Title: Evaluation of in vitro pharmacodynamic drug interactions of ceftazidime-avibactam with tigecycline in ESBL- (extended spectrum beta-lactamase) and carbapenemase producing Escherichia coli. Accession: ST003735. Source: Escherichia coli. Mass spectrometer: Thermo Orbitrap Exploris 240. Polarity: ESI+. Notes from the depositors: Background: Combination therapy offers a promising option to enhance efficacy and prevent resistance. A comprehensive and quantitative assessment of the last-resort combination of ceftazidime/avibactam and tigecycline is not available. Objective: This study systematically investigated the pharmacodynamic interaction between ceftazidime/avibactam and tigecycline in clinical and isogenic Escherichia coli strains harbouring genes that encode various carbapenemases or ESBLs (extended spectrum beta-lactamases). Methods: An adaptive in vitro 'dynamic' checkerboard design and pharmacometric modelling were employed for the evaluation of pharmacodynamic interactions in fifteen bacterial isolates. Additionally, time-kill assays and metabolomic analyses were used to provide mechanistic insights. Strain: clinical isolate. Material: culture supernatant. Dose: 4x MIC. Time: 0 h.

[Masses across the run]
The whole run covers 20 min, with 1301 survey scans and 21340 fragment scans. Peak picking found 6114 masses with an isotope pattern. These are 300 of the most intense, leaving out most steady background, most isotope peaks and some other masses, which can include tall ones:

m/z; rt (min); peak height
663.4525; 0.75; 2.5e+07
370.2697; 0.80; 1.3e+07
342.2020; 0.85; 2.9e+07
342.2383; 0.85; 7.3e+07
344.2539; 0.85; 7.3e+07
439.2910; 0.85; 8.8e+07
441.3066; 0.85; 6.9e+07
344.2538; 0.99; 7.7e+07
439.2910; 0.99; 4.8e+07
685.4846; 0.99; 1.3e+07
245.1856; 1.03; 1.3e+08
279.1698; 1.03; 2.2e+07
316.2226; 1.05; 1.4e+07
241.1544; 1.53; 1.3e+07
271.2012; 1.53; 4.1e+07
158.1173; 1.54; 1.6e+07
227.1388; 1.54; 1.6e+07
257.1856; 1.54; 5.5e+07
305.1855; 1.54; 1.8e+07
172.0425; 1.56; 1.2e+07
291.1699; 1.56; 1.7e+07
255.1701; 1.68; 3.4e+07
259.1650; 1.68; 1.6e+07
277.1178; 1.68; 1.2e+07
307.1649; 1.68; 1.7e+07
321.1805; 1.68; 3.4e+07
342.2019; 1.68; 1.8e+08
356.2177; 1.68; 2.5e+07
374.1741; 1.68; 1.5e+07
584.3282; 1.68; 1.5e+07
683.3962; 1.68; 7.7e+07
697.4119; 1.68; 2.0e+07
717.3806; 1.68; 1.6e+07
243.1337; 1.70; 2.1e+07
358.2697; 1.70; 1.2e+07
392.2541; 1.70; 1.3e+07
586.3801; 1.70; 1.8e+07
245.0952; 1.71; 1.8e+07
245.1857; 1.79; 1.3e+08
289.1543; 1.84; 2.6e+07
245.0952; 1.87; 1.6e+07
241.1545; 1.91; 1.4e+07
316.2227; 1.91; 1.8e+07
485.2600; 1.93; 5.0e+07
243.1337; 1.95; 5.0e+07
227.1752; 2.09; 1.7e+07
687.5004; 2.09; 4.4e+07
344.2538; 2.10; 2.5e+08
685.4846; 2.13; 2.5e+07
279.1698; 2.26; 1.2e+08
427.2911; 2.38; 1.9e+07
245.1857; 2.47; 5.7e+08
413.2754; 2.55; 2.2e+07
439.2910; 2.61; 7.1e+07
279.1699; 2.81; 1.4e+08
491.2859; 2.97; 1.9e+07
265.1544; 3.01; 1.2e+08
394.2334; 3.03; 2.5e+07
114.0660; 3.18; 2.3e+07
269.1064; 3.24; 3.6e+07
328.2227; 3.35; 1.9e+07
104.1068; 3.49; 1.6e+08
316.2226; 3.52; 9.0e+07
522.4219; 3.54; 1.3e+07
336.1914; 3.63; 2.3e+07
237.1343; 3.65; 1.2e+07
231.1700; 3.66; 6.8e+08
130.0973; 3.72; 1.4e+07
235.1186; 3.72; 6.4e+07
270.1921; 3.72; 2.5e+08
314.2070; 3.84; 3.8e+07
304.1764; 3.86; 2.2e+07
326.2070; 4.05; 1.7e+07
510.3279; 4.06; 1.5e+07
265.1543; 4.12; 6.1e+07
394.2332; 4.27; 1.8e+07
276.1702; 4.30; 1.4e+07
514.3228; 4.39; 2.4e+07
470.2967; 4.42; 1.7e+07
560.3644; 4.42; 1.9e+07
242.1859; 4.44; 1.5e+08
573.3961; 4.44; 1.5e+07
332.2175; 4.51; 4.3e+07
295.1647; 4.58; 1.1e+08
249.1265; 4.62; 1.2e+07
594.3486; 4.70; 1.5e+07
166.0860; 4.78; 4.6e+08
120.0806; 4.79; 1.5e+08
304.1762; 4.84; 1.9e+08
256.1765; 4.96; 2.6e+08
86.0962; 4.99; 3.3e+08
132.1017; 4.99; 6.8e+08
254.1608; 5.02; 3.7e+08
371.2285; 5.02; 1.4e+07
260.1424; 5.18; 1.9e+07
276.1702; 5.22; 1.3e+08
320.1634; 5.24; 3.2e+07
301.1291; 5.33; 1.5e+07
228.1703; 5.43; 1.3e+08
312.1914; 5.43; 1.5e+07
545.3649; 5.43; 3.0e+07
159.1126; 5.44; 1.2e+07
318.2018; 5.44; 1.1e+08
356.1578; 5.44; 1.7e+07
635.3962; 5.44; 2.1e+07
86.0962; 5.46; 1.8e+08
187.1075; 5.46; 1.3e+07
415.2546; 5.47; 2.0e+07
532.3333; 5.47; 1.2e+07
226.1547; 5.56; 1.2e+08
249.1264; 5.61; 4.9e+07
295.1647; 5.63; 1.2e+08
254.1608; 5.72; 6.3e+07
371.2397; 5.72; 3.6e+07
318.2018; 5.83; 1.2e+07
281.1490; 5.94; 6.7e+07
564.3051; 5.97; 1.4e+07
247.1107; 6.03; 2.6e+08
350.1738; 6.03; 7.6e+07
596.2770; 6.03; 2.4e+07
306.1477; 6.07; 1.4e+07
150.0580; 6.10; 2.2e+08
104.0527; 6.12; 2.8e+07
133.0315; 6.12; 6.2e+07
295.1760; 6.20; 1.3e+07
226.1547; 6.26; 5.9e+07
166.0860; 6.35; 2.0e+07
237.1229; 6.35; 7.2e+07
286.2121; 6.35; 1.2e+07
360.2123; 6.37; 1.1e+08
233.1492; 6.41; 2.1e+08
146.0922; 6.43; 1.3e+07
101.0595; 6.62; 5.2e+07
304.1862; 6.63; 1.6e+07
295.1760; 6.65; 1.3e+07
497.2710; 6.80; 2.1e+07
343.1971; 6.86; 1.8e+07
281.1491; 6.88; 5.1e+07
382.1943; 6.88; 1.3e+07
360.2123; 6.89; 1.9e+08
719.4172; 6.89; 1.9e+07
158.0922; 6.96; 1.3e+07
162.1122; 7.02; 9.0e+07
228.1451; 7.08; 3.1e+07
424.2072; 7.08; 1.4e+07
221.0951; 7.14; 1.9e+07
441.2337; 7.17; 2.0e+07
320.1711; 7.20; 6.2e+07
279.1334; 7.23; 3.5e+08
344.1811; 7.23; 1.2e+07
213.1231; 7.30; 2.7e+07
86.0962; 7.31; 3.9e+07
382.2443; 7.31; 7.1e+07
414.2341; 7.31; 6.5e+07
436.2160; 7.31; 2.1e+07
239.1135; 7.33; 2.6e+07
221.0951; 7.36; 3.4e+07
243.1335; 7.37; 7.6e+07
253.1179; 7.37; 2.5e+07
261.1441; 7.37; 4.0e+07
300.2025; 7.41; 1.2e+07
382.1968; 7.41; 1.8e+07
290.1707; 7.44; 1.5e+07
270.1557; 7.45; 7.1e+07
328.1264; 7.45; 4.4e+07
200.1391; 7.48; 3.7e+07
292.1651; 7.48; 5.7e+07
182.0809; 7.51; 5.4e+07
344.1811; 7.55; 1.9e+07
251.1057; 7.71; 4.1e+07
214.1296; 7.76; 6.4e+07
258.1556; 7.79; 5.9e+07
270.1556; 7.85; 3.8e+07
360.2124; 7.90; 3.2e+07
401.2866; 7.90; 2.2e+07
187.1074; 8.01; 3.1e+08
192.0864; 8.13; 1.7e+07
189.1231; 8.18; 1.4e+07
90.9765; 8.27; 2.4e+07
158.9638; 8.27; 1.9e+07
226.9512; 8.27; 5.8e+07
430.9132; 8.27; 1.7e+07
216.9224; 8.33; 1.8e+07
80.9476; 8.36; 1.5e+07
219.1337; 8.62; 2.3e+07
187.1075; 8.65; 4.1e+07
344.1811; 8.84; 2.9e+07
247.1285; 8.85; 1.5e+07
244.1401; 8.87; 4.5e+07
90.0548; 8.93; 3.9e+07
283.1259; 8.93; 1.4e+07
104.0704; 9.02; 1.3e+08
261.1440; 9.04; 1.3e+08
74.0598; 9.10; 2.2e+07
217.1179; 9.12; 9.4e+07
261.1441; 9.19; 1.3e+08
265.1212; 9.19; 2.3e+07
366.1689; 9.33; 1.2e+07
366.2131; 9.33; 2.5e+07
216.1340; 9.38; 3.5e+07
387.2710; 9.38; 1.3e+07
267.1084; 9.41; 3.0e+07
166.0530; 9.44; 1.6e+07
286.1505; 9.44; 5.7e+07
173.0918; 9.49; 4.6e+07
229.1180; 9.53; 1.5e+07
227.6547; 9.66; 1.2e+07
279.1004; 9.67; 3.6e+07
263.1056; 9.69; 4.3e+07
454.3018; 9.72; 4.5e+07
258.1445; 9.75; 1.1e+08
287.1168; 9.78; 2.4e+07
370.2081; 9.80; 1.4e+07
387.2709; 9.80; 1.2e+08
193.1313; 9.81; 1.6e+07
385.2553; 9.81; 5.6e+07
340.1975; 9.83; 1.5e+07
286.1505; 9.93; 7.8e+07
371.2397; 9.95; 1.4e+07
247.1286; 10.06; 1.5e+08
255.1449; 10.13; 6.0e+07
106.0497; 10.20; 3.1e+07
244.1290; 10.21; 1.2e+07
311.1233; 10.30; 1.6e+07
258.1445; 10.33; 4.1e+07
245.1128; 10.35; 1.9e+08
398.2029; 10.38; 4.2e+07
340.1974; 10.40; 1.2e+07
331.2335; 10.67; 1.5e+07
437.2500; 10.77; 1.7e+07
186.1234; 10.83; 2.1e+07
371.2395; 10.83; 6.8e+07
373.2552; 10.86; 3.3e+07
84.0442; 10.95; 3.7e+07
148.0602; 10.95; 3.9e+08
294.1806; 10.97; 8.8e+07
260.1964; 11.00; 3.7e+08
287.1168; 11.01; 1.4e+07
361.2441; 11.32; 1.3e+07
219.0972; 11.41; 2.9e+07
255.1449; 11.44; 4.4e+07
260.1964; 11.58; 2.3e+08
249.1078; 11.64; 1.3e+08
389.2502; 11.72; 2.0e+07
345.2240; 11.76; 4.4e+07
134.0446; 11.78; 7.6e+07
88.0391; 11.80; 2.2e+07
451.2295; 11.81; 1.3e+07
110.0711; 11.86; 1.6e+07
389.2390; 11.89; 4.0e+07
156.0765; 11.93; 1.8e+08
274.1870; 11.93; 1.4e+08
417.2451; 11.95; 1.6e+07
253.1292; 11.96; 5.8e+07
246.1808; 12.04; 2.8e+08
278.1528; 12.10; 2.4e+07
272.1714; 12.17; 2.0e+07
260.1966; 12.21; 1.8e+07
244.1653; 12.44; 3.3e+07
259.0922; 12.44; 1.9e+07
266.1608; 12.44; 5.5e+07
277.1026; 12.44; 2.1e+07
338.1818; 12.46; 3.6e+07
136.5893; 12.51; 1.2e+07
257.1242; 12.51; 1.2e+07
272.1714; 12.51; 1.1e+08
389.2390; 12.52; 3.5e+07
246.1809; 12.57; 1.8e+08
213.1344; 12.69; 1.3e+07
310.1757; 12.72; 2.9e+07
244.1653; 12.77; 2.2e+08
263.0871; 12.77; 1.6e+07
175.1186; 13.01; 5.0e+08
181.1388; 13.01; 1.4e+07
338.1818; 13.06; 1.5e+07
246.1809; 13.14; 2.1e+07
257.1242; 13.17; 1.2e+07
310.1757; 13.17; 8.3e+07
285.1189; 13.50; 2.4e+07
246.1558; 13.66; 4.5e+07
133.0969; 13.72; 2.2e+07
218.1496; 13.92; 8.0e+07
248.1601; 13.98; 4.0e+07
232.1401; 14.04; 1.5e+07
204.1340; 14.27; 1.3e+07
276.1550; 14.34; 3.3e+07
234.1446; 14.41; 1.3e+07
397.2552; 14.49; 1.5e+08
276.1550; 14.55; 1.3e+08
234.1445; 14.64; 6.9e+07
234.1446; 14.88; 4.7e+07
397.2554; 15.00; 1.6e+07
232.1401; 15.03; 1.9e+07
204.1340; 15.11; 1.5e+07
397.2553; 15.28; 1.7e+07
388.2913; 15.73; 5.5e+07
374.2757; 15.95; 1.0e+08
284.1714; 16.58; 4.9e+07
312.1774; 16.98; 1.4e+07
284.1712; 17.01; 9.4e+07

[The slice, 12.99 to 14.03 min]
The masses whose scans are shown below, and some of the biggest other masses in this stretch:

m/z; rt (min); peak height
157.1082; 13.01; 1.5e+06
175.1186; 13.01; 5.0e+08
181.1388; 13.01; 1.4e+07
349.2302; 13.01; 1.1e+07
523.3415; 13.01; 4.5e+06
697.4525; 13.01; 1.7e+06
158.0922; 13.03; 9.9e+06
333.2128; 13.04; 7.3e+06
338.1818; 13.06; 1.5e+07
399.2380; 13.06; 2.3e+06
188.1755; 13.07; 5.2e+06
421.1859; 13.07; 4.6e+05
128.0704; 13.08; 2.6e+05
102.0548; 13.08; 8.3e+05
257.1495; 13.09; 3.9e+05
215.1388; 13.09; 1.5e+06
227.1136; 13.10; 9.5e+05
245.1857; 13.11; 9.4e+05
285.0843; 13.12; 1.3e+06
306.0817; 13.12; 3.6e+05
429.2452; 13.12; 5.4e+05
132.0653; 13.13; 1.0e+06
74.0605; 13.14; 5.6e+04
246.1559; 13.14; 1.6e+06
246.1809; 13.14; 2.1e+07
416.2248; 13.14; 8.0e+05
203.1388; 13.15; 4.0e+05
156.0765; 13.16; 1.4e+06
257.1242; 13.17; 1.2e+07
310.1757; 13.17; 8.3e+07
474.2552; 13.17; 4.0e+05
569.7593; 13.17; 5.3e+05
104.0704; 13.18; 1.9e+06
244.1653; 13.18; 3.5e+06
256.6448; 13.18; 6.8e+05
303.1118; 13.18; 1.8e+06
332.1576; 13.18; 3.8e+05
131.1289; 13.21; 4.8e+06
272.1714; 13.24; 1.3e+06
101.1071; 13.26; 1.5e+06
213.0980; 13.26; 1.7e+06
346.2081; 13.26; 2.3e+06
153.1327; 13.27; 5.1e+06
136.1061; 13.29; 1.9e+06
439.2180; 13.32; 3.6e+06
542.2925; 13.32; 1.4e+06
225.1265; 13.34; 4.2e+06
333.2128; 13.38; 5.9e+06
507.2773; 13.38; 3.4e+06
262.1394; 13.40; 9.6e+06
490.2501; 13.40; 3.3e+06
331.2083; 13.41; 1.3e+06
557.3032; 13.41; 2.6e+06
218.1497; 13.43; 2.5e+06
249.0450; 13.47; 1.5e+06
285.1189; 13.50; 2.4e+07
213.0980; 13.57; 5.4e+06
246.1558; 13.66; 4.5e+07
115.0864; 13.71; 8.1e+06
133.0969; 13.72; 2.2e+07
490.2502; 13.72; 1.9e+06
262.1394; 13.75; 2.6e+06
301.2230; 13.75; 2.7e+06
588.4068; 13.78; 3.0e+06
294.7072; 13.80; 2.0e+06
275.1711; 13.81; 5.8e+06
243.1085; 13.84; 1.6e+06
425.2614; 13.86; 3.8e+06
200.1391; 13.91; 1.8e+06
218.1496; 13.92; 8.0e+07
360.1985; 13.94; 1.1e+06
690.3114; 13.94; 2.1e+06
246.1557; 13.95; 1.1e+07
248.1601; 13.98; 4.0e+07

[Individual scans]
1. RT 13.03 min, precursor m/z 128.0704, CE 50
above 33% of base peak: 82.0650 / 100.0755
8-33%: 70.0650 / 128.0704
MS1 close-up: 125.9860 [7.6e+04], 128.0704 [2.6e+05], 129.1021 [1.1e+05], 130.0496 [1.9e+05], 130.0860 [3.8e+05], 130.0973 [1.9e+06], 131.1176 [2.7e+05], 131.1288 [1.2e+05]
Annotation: Likely formula C6H9NO2 ([M+H]+, ion C6H10NO2+). Class: Carboxylic acids and derivatives.
Candidates for C6H9NO2 [M+H]+, with the chance of each:
- 3-amino-6-methylideneoxan-2-one, C=C1CCC(N)C(=O)O1 (0.07)
- 1-(methylamino)-3-oxabicyclo[3.1.0]hexan-2-one, CNC12CC1COC2=O (0.03)
- other (0.90)
Fragment ions:
- 70.0650 = C4H8N+
- 82.0650 = C5H8N+
- 100.0755 = C5H10NO+
- 128.0704 = precursor

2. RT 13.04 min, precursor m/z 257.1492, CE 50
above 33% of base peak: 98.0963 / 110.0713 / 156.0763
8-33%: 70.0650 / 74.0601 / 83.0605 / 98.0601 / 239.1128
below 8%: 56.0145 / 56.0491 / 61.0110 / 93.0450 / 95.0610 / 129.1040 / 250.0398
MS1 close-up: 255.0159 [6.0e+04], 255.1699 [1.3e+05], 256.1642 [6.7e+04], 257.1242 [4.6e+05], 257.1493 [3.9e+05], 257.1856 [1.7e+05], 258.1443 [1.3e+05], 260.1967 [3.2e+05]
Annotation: Best ion formula, uncertain: C12H21N2O4+. This scan alone may not settle the call. The spectrum may be mixed.

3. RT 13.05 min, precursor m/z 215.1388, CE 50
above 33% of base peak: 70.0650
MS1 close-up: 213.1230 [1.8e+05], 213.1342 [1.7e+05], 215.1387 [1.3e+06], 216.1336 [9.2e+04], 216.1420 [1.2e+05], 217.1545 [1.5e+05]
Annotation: Likely H-Pro-Val-OH, CC(C)C(NC(=O)C1CCCN1)C(=O)O or a close isomer (C10H18N2O3, [M+H]+). Class: Carboxylic acids and derivatives.
Fragment ions:
- 70.0650 = C4H8N+

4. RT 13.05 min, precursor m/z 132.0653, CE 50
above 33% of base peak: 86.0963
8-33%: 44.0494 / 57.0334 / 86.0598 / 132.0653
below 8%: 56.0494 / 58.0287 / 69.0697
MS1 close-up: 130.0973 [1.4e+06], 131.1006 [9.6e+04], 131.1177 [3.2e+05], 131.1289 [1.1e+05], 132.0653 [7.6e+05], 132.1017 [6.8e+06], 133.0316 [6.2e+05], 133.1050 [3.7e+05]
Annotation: Ion formula C5H10NO3+; adduct and structure open. Much of the strong signal is not assigned to this ion. The spectrum may be mixed.

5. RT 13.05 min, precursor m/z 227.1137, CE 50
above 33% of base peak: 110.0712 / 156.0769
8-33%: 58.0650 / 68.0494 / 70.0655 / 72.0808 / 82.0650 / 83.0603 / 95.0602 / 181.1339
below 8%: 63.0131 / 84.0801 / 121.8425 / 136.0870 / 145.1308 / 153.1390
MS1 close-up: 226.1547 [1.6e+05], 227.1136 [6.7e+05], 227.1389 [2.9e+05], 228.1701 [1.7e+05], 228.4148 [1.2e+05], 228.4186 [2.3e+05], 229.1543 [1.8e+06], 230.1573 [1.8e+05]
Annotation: Likely formula C9H14N4O3 ([M+H]+, ion C9H15N4O3+). Class: Carboxylic acids and derivatives.
Candidates for C9H14N4O3 [M+H]+, with the chance of each:
- Alanylhistidine, CC(N)C(=O)NC(Cc1cnc[nH]1)C(=O)O (0.45)
- Carnosine, NCCC(=O)NC(Cc1cnc[nH]1)C(=O)O (0.04)
- other (0.51)
Fragment ions:
- 58.0650 = C3H8N+
- 68.0494 = C4H6N+
- 70.0655 = C4H8N+
- 72.0808 = C4H10N+
- 82.0650 = C5H8N+
- 83.0603 = C4H7N2+
- 84.0801 = C5H10N+
- 95.0602 = C5H7N2+
- 110.0712 = C5H8N3+
- 136.0870 = C7H10N3+
- 156.0769 = C6H10N3O2+

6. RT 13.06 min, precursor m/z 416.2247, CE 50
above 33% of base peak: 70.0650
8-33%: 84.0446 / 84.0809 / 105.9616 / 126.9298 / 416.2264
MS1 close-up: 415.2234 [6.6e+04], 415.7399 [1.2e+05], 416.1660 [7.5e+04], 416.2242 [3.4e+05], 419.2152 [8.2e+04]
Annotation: Likely formula C16H29N7O6 ([M+H]+, ion C16H30N7O6+). Class: Polypeptides. This scan alone may not settle the call.
Fragment ions:
- 70.0650 = C4H8N+
- 84.0446 = C4H6NO+
- 84.0809 = C5H10N+
- 416.2264 = precursor

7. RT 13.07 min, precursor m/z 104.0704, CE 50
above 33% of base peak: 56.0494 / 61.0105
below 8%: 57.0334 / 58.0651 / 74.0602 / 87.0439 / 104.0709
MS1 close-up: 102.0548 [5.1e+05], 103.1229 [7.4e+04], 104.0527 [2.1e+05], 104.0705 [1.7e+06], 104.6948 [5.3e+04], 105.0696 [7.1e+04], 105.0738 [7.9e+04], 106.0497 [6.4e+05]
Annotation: Likely formula C4H9NO2 ([M+H]+, ion C4H10NO2+).
Candidates for C4H9NO2 [M+H]+, with the chance of each:
- (3-aminooxetan-3-yl)methanol, NC1(CO)COC1 (0.11)
- other (0.89)
Fragment ions:
- 56.0494 = C3H6N+
- 57.0334 = C3H5O+
- 58.0651 = C3H8N+
- 74.0602 = C3H8NO+
- 87.0439 = C4H7O2+
- 104.0709 = precursor

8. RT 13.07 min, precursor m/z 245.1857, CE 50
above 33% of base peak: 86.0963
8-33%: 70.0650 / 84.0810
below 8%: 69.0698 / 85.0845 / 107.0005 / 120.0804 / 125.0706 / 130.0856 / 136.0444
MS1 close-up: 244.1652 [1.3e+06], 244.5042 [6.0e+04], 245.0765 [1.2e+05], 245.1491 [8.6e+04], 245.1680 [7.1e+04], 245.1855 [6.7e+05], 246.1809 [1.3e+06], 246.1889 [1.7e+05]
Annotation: [M+H]+ of C12H24N2O3; a weak lead is H-Leu-Ile-OH, CCC(C)C(NC(=O)C(N)CC(C)C)C(=O)O or something close to it. Class: Carboxylic acids and derivatives.
Fragment ions:
- 69.0698 = C5H9+
- 70.0650 = C4H8N+
- 84.0810 = C5H10N+
- 86.0963 = C5H12N+
- 120.0804 = C8H10N+
- 125.0706 = C6H9N2O+
- 130.0856 = C6H12NO2+

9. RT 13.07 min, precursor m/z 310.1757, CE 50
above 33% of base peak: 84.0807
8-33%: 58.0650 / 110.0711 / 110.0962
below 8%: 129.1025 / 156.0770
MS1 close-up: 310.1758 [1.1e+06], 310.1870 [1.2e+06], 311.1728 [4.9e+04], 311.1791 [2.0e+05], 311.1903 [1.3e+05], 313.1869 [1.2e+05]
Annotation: Likely formula C15H23N3O4 ([M+H]+, ion C15H24N3O4+). Class: Carboxylic acids and derivatives. This scan alone may not settle the call. The spectrum may be mixed.
Candidates for C15H23N3O4 [M+H]+, with the chance of each:
- H-Lys-Tyr-OH, NCCCCC(N)C(=O)NC(Cc1ccc(O)cc1)C(=O)O (0.44)
- tyrosyllysine, NCCCCC(NC(=O)C(N)Cc1ccc(O)cc1)C(=O)O (0.06)
- other (0.50)
Fragment ions:
- 58.0650 = C3H8N+
- 84.0807 = C5H10N+
- 110.0711 = C5H8N3+
- 110.0962 = C7H12N+
- 129.1025 = C6H13N2O+
- 156.0770 = C6H10N3O2+

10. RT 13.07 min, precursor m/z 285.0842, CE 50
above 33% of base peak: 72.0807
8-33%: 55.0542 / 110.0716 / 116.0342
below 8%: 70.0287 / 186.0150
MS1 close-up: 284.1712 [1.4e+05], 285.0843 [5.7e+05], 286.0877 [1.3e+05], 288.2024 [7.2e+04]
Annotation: Likely formula C8H17N2O7P ([M+H]+, ion C8H18N2O7P+). Class: Carboxylic acids and derivatives.
Candidates for C8H17N2O7P [M+H]+, with the chance of each:
- CC(C)C(N)C(=O)NC(COP(=O)(O)O)C(=O)O (in silico) (0.22)
- other (0.78)
Fragment ions:
- 55.0542 = C4H7+
- 70.0287 = C3H4NO+
- 72.0807 = C4H10N+
- 116.0342 = C4H6NO3+

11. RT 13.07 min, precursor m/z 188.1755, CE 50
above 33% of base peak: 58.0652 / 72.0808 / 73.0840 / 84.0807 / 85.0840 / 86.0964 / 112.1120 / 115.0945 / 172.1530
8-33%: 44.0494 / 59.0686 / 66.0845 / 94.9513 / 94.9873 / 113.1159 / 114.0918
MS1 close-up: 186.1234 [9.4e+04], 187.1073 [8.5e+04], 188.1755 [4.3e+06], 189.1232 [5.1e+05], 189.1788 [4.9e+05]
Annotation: Likely formula C9H21N3O ([M+H]+, ion C9H22N3O+).
Candidates, with the chance of each:
- N8-Acetylspermidine, CC(=O)NCCCCNCCCN as [M+H]+ (0.28)
- N1-Acetylspermidine, CC(=O)NCCCNCCCCN as [M+H]+ (0.04)
- N-(4-aminobutyl)-3-methylbut-2-enamide, CC(C)=CC(=O)NCCCCN as [M+NH4]+ (0.03)
- other (0.65)
Fragment ions:
- 44.0494 = C2H6N+
- 58.0652 = C3H8N+
- 72.0808 = C4H10N+
- 84.0807 = C5H10N+
- 86.0964 = C5H12N+
- 112.1120 = C7H14N+
- 114.0918 = C6H12NO+

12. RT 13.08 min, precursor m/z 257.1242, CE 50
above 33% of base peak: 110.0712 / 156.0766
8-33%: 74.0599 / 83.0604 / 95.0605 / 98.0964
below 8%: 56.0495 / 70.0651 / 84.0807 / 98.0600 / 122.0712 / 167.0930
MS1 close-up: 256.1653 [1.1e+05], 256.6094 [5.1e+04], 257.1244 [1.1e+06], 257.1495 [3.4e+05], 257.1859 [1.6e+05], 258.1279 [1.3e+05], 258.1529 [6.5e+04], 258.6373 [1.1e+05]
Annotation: Ion formula C10H17N4O4+; adduct and structure open. Class: Carboxylic acids and derivatives.
Fragment ions:
- 56.0495 = C3H6N+
- 70.0651 = C4H8N+
- 74.0599 = C3H8NO+
- 83.0604 = C4H7N2+
- 84.0807 = C5H10N+
- 95.0605 = C5H7N2+
- 98.0600 = C5H8NO+
- 98.0964 = C6H12N+
- 110.0712 = C5H8N3+
- 122.0712 = C6H8N3+
- 156.0766 = C6H10N3O2+
- 167.0930 = C7H11N4O+

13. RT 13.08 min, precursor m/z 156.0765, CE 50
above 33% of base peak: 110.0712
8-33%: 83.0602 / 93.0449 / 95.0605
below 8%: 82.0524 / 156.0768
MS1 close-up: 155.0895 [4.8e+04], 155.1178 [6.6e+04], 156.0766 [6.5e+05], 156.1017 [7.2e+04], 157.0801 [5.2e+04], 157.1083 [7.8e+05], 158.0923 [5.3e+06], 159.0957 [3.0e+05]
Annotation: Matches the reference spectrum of histidine. Formula C6H9N3O2, ion [M+H]+, structure c1ncc(CC(N)C(=O)O)[nH]1. Belongs to Organic acids and derivatives > Carboxylic acids and derivatives.
Fragment ions:
- 83.0602 = C4H7N2+ (piece *Cc1cnc[nH]1)
- 93.0449 = C5H5N2+
- 95.0605 = C5H7N2+
- 110.0712 = C5H8N3+ histidine immonium
- 156.0768 = precursor

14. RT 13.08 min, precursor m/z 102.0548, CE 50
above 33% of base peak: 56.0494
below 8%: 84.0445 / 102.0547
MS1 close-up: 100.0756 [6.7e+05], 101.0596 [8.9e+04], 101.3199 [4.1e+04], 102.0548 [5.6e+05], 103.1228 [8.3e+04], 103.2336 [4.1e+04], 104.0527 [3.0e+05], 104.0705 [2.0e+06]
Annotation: Ion formula C4H8NO2+; adduct and structure open. Class: Carboxylic acids and derivatives. Possibly formed in the source.
Fragment ions:
- 56.0494 = C3H6N+
- 84.0445 = C4H6NO+
- 102.0547 = precursor

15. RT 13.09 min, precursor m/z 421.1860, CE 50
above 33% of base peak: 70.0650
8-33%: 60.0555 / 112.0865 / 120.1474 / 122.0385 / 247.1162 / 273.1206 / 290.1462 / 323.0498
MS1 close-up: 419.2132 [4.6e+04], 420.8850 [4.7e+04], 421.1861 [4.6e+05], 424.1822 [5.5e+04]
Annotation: Likely formula C15H28N6O6S ([M+H]+, ion C15H29N6O6S+). Class: Polypeptides.
Candidates for C15H28N6O6S [M+H]+, with the chance of each:
- Arg-Asp-Met, CSCCC(NC(=O)C(CC(=O)O)NC(=O)C(N)CCCN=C(N)N)C(=O)O (0.25)
- other (0.75)
Fragment ions:
- 70.0650 = C4H8N+
- 112.0865 = C5H10N3+
- 273.1206 = C12H19NO6+•
- 290.1462 = C10H20N5O5+

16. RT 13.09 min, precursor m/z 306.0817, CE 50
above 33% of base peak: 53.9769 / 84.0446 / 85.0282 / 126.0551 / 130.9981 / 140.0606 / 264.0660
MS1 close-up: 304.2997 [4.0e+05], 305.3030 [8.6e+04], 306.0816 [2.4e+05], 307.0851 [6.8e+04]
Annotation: Likely formula C11H15NO9 ([M+H]+, ion C11H16NO9+). This scan alone may not settle the call.
Fragment ions:
- 84.0446 = C4H6NO+
- 85.0282 = C4H5O2+
- 126.0551 = C6H8NO2+
- 130.9981 = C4H3O5+

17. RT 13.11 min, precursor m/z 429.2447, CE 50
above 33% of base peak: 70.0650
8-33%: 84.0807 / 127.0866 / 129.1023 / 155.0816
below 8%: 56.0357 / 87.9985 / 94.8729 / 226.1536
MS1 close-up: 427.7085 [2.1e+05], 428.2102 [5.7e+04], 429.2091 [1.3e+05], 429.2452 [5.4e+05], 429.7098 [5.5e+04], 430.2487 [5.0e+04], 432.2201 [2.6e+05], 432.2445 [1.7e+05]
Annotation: Likely formula C18H32N6O6 ([M+H]+, ion C18H33N6O6+). Class: Polypeptides.
Fragment ions:
- 70.0650 = C4H8N+
- 84.0807 = C5H10N+
- 127.0866 = C6H11N2O+
- 129.1023 = C6H13N2O+
- 155.0816 = C7H11N2O2+

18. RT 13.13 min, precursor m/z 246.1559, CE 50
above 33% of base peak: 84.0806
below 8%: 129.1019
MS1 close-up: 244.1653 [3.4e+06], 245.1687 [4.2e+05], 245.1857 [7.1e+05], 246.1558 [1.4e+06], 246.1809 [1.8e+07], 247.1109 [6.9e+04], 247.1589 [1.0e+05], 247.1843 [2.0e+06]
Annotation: Likely formula C9H19N5O3 ([M+H]+, ion C9H20N5O3+). Class: Carboxylic acids and derivatives.
Fragment ions:
- 84.0806 = C5H10N+
- 129.1019 = C6H13N2O+

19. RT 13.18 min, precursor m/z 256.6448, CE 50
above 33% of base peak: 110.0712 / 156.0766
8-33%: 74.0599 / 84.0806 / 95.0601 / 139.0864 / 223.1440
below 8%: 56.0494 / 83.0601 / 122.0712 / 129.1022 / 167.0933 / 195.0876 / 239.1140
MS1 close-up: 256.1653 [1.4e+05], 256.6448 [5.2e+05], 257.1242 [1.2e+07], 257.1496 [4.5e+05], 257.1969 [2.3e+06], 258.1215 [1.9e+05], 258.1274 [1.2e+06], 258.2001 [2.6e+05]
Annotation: Fragments with one fitting formula: 56.0494 C3H6N+. The spectrum may be mixed.

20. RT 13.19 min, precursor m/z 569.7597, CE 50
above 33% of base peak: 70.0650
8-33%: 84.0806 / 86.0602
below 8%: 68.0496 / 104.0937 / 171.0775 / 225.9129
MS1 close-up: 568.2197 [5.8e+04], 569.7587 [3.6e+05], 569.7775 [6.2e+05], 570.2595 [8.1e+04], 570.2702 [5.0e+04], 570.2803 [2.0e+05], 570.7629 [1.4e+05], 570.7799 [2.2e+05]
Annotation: Fragments with one fitting formula: 86.0602 C4H8NO+, 84.0806 C5H10N+, 70.0650 C4H8N+. Possible markers: 70.0650 (proline immonium). The spectrum may be mixed.

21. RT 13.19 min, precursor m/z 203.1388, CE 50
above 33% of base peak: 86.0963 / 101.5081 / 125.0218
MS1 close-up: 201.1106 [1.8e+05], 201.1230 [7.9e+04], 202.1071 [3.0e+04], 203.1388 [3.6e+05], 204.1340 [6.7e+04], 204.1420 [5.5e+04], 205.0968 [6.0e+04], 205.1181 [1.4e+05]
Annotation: Likely formula C9H18N2O3 ([M+H]+, ion C9H19N2O3+). Class: Carboxylic acids and derivatives. This scan alone may not settle the call.
Candidates for C9H18N2O3 [M+H]+, with the chance of each:
- Ala-Ile, CCC(C)C(NC(=O)C(C)N)C(=O)O (0.22)
- Ala-Leu, CC(C)CC(NC(=O)C(C)N)C(=O)O (0.04)
- other (0.74)
Fragment ions:
- 86.0963 = C5H12N+

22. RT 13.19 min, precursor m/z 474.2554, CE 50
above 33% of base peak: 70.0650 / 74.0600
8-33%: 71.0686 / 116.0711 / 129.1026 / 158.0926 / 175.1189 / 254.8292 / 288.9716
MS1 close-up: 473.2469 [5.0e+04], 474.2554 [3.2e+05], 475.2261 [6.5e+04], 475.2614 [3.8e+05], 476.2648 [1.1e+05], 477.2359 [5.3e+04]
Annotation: Fragments with one fitting formula: 158.0926 C6H12N3O2+, 74.0600 C3H8NO+, 70.0650 C4H8N+. Possible markers: 70.0650 (proline immonium).

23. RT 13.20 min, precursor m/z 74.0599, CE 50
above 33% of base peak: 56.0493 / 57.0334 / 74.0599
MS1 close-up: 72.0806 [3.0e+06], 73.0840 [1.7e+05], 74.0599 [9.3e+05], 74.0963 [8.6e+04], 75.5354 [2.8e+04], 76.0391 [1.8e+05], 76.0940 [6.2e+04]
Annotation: Likely formula C3H7NO ([M+H]+, ion C3H8NO+).
Candidates for C3H7NO [M+H]+, with the chance of each:
- Aminoacetone, CC(=O)CN (0.39)
- Propanamide, CCC(N)=O (0.09)
- 2-aminoprop-2-en-1-ol, C=C(N)CO (0.03)
- other (0.49)
Fragment ions:
- 56.0493 = C3H6N+
- 57.0334 = C3H5O+
- 74.0599 = precursor

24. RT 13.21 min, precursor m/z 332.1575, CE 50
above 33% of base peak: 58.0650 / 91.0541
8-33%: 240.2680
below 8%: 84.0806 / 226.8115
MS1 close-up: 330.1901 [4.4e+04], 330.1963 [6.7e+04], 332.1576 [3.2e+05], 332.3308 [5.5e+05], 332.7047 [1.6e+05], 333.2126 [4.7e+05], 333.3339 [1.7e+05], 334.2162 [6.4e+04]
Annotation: Appears at about the same time as scan 9, and the two masses fit one molecule, C15H23N3O4, as [M+H]+ there and [M+Na]+ here. [M+Na]+ of C15H23N3O4; a weak lead is H-Lys-Tyr-OH, NCCCCC(N)C(=O)NC(Cc1ccc(O)cc1)C(=O)O or something close to it. Class: Carboxylic acids and derivatives. Another ion of the same compound would help confirm this. The spectrum may be mixed.
Fragment ions:
- 58.0650 = C3H8N+
- 84.0806 = C5H10N+
- 91.0541 = C7H7+

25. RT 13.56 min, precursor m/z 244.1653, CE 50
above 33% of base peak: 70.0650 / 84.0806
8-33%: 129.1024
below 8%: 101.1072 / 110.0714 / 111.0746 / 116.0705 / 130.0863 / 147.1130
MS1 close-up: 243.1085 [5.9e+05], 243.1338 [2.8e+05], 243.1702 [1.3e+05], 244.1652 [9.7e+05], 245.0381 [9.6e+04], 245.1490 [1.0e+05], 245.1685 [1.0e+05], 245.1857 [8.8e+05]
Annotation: [M+H]+ of C11H21N3O3; a weak lead is Lysylproline, NCCCCC(N)C(=O)N1CCCC1C(=O)O or something close to it. Class: Carboxylic acids and derivatives.
Candidates for C11H21N3O3 [M+H]+, with the chance of each:
- Lysylproline, NCCCCC(N)C(=O)N1CCCC1C(=O)O (0.17)
- prolyllysine, NCCCCC(NC(=O)C1CCCN1)C(=O)O (0.14)
- other (0.69)
Fragment ions:
- 70.0650 = C4H8N+
- 84.0806 = C5H10N+
- 101.1072 = C5H13N2+
- 110.0714 = C5H8N3+
- 116.0705 = C5H10NO2+
- 129.1024 = C6H13N2O+
- 130.0863 = C6H12NO2+
- 147.1130 = C6H15N2O2+

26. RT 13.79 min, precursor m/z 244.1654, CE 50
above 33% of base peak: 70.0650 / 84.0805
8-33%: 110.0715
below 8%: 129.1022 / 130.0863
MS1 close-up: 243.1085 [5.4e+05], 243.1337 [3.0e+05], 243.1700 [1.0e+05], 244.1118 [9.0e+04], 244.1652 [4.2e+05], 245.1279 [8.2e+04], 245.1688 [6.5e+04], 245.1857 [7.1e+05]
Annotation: Ion formula C11H22N3O3+; adduct and structure open. Class: Carboxylic acids and derivatives. Possibly formed in the source.
Fragment ions:
- 70.0650 = C4H8N+
- 84.0805 = C5H10N+
- 110.0715 = C5H8N3+
- 129.1022 = C6H13N2O+
- 130.0863 = C6H12NO2+

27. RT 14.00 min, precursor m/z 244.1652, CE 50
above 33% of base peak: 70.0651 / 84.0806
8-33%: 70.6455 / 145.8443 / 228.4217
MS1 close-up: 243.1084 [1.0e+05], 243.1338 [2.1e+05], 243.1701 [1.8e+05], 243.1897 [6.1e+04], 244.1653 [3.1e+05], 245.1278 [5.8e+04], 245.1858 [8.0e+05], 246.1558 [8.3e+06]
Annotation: Best ion formula, uncertain: C11H22N3O3+. Class: Carboxylic acids and derivatives.
Fragment ions:
- 70.0651 = C4H8N+
- 84.0806 = C5H10N+

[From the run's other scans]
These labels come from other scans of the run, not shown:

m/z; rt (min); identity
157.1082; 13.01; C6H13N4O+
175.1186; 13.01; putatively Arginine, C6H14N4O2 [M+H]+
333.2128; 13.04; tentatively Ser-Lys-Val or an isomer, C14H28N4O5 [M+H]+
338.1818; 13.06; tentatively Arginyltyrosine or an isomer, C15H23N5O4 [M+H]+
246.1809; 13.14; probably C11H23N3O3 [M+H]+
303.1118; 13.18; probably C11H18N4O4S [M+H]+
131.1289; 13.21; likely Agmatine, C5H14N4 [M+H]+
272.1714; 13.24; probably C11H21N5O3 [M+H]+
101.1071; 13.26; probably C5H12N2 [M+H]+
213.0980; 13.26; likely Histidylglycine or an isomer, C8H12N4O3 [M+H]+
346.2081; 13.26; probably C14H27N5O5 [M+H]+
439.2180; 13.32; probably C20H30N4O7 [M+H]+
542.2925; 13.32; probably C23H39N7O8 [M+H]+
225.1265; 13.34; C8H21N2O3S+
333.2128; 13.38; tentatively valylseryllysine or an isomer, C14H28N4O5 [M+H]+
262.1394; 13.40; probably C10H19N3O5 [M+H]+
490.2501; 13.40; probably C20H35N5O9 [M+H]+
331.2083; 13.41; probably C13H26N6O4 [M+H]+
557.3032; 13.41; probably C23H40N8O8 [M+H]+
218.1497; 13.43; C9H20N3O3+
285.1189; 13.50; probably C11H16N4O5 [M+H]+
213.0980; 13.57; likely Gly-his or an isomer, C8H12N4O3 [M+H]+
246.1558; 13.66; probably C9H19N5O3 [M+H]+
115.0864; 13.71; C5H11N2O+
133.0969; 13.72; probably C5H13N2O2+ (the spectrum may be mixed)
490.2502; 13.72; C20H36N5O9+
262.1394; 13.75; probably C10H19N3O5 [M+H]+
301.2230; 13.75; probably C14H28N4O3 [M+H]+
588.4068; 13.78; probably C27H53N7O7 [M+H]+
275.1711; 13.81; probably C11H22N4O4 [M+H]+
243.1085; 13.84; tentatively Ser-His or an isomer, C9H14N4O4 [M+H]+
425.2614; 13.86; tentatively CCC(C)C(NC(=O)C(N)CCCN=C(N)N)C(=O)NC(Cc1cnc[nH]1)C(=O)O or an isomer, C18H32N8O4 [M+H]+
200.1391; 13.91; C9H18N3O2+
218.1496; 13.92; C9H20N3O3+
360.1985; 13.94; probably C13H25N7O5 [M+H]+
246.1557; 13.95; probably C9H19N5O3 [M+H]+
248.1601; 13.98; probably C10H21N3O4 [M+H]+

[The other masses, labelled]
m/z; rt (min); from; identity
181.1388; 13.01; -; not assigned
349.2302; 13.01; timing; probably [2M+H]+ of the molecule that gives 175.1186 (putatively Arginine)
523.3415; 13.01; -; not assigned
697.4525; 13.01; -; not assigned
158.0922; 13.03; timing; probably [M+H-NH3]+ of the molecule that gives 175.1186 (putatively Arginine)
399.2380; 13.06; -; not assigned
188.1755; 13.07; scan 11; probably C9H21N3O [M+H]+
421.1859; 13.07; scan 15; probably C15H28N6O6S [M+H]+
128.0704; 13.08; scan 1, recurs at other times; probably C6H9NO2 [M+H]+ (perhaps background, or a peak's tail)
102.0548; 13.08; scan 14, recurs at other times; C4H8NO2+ (perhaps background, or a peak's tail)
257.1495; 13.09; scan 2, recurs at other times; tentatively C12H21N2O4+ (the spectrum may be mixed) (perhaps background, or a peak's tail)
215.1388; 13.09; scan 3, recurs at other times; likely H-Pro-Val-OH or an isomer, C10H18N2O3 [M+H]+ (perhaps background, or a peak's tail)
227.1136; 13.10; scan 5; probably C9H14N4O3 [M+H]+
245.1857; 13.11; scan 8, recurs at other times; tentatively H-Leu-Ile-OH or an isomer, C12H24N2O3 [M+H]+ (perhaps background, or a peak's tail)
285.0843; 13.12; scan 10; probably C8H17N2O7P [M+H]+
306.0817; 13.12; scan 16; probably C11H15NO9 [M+H]+
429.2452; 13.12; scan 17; probably C18H32N6O6 [M+H]+
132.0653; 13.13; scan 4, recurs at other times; probably C5H10NO3+ (the spectrum may be mixed) (perhaps background, or a peak's tail)
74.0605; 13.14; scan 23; probably C3H7NO [M+H]+
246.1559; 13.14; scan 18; probably C9H19N5O3 [M+H]+
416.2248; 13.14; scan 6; probably C16H29N7O6 [M+H]+
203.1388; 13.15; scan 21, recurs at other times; probably C9H18N2O3 [M+H]+ (perhaps background, or a peak's tail)
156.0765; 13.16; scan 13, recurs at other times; putatively histidine, C6H9N3O2 [M+H]+ (perhaps background, or a peak's tail)
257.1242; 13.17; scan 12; C10H17N4O4+
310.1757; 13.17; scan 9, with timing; probably [M+H]+ of the molecule that gives 332.1576 (tentatively H-Lys-Tyr-OH or an isomer)
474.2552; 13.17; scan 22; not assigned
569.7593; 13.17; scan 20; not assigned
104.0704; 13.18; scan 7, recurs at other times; probably C4H9NO2 [M+H]+ (perhaps background, or a peak's tail)
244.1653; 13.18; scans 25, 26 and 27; tentatively Lysylproline or an isomer, C11H21N3O3 [M+H]+
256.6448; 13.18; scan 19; not assigned
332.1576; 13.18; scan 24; tentatively H-Lys-Tyr-OH or an isomer, C15H23N3O4 [M+Na]+ (the spectrum may be mixed)
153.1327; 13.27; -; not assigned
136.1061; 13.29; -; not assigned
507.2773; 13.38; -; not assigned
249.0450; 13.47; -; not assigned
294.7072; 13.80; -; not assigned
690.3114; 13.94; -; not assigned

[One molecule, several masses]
- At 13.01 min, 3 masses probably come from one molecule, putatively Arginine (C6H14N4O2): 175.1186 [M+H]+, 349.2302 [2M+H]+ and 158.0922 [M+H-NH3]+.
- At 13.18 min, 2 masses probably come from one molecule, tentatively H-Lys-Tyr-OH or an isomer (C15H23N3O4): 332.1576 [M+Na]+ and 310.1757 [M+H]+.